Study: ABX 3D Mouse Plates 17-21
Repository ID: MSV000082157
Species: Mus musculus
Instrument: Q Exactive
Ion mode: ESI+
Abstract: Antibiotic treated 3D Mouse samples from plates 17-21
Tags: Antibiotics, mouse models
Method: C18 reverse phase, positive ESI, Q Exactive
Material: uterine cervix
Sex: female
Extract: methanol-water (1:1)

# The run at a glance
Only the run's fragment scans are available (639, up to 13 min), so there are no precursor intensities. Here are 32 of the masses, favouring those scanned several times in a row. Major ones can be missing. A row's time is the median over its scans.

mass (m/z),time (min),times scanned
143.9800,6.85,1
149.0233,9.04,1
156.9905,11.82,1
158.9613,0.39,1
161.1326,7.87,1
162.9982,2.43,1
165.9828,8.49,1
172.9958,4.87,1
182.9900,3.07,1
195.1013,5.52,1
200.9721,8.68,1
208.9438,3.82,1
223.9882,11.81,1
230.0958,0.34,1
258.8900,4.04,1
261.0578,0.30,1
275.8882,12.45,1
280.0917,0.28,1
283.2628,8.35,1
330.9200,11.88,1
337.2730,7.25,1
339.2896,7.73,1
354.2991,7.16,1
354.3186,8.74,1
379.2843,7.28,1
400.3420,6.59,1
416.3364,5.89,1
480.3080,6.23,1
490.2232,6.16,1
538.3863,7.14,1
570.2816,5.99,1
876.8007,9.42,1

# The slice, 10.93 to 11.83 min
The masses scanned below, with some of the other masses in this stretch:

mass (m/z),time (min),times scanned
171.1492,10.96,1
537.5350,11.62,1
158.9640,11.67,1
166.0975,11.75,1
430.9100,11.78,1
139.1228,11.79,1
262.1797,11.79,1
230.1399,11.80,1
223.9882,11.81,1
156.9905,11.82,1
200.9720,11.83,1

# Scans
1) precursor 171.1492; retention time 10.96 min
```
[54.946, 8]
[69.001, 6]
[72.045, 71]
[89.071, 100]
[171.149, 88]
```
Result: C9H19N2O+; most likely C9H18N2O as [M+H]+. No structure assigned.
Ranked candidates for C9H18N2O [M+H]+: 3-Cyclohexyl-1,1-dimethylurea, CN(C)C(=O)NC1CCCCC1 (0.46); 1,1-dimethyl-3-(1-methylcyclopentyl)urea, CN(C)C(=O)NC1(C)CCCC1 (0.03); something else (0.51)
Annotated peaks: 72.045 C3H6NO+; 89.071 C3H9N2O+; 171.149 C9H19N2O+ (precursor)

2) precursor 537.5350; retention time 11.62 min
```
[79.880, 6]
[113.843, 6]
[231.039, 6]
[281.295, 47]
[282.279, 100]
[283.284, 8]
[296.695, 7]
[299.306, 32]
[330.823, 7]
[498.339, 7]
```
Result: C34H69N2O2+; most likely C34H68N2O2 as [M+H]+. No structure assigned. Likely class: Fatty Acyls.
Ranked candidates for C34H68N2O2 [M+H]+: N-[2-(hexadecanoylamino)ethyl]hexadecanamide, CCCCCCCCCCCCCCCC(=O)NCCNC(=O)CCCCCCCCCCCCCCC (0.57); something else (0.43)
Annotated peaks: 281.295 C18H37N2+; 282.279 C18H36NO+; 299.306 C18H39N2O+

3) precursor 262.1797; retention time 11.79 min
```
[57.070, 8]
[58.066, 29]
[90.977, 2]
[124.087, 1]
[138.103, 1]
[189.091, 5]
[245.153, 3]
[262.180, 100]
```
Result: Ion formula C16H24NO2+; adduct and structure open.
Annotated peaks: 57.070 C4H9+; 58.066 C3H8N+; 189.091 C12H13O2+; 245.153 C16H21O2+; 262.180 C16H24NO2+ (precursor)

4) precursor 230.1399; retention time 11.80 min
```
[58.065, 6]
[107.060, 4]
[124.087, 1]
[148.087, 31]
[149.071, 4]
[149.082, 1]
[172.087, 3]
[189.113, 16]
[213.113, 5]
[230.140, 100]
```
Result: Ion formula C12H16N5+; adduct and structure open. Likely class: Diazines.
Annotated peaks: 58.065 C3H8N+; 107.060 C6H7N2+; 148.087 C8H10N3+; 149.082 C7H9N4+; 172.087 C10H10N3+; 189.113 C10H13N4+; 213.113 C12H13N4+; 230.140 C12H16N5+ (precursor)

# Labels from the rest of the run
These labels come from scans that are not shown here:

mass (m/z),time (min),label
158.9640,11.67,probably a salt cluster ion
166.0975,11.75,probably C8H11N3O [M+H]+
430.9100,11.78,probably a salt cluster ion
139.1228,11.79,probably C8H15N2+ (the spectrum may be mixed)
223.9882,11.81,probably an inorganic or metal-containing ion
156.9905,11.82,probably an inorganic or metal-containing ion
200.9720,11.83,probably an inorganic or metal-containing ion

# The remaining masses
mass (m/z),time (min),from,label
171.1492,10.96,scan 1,probably C9H18N2O [M+H]+
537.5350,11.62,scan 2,probably C34H68N2O2 [M+H]+
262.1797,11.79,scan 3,C16H24NO2+
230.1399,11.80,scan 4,C12H16N5+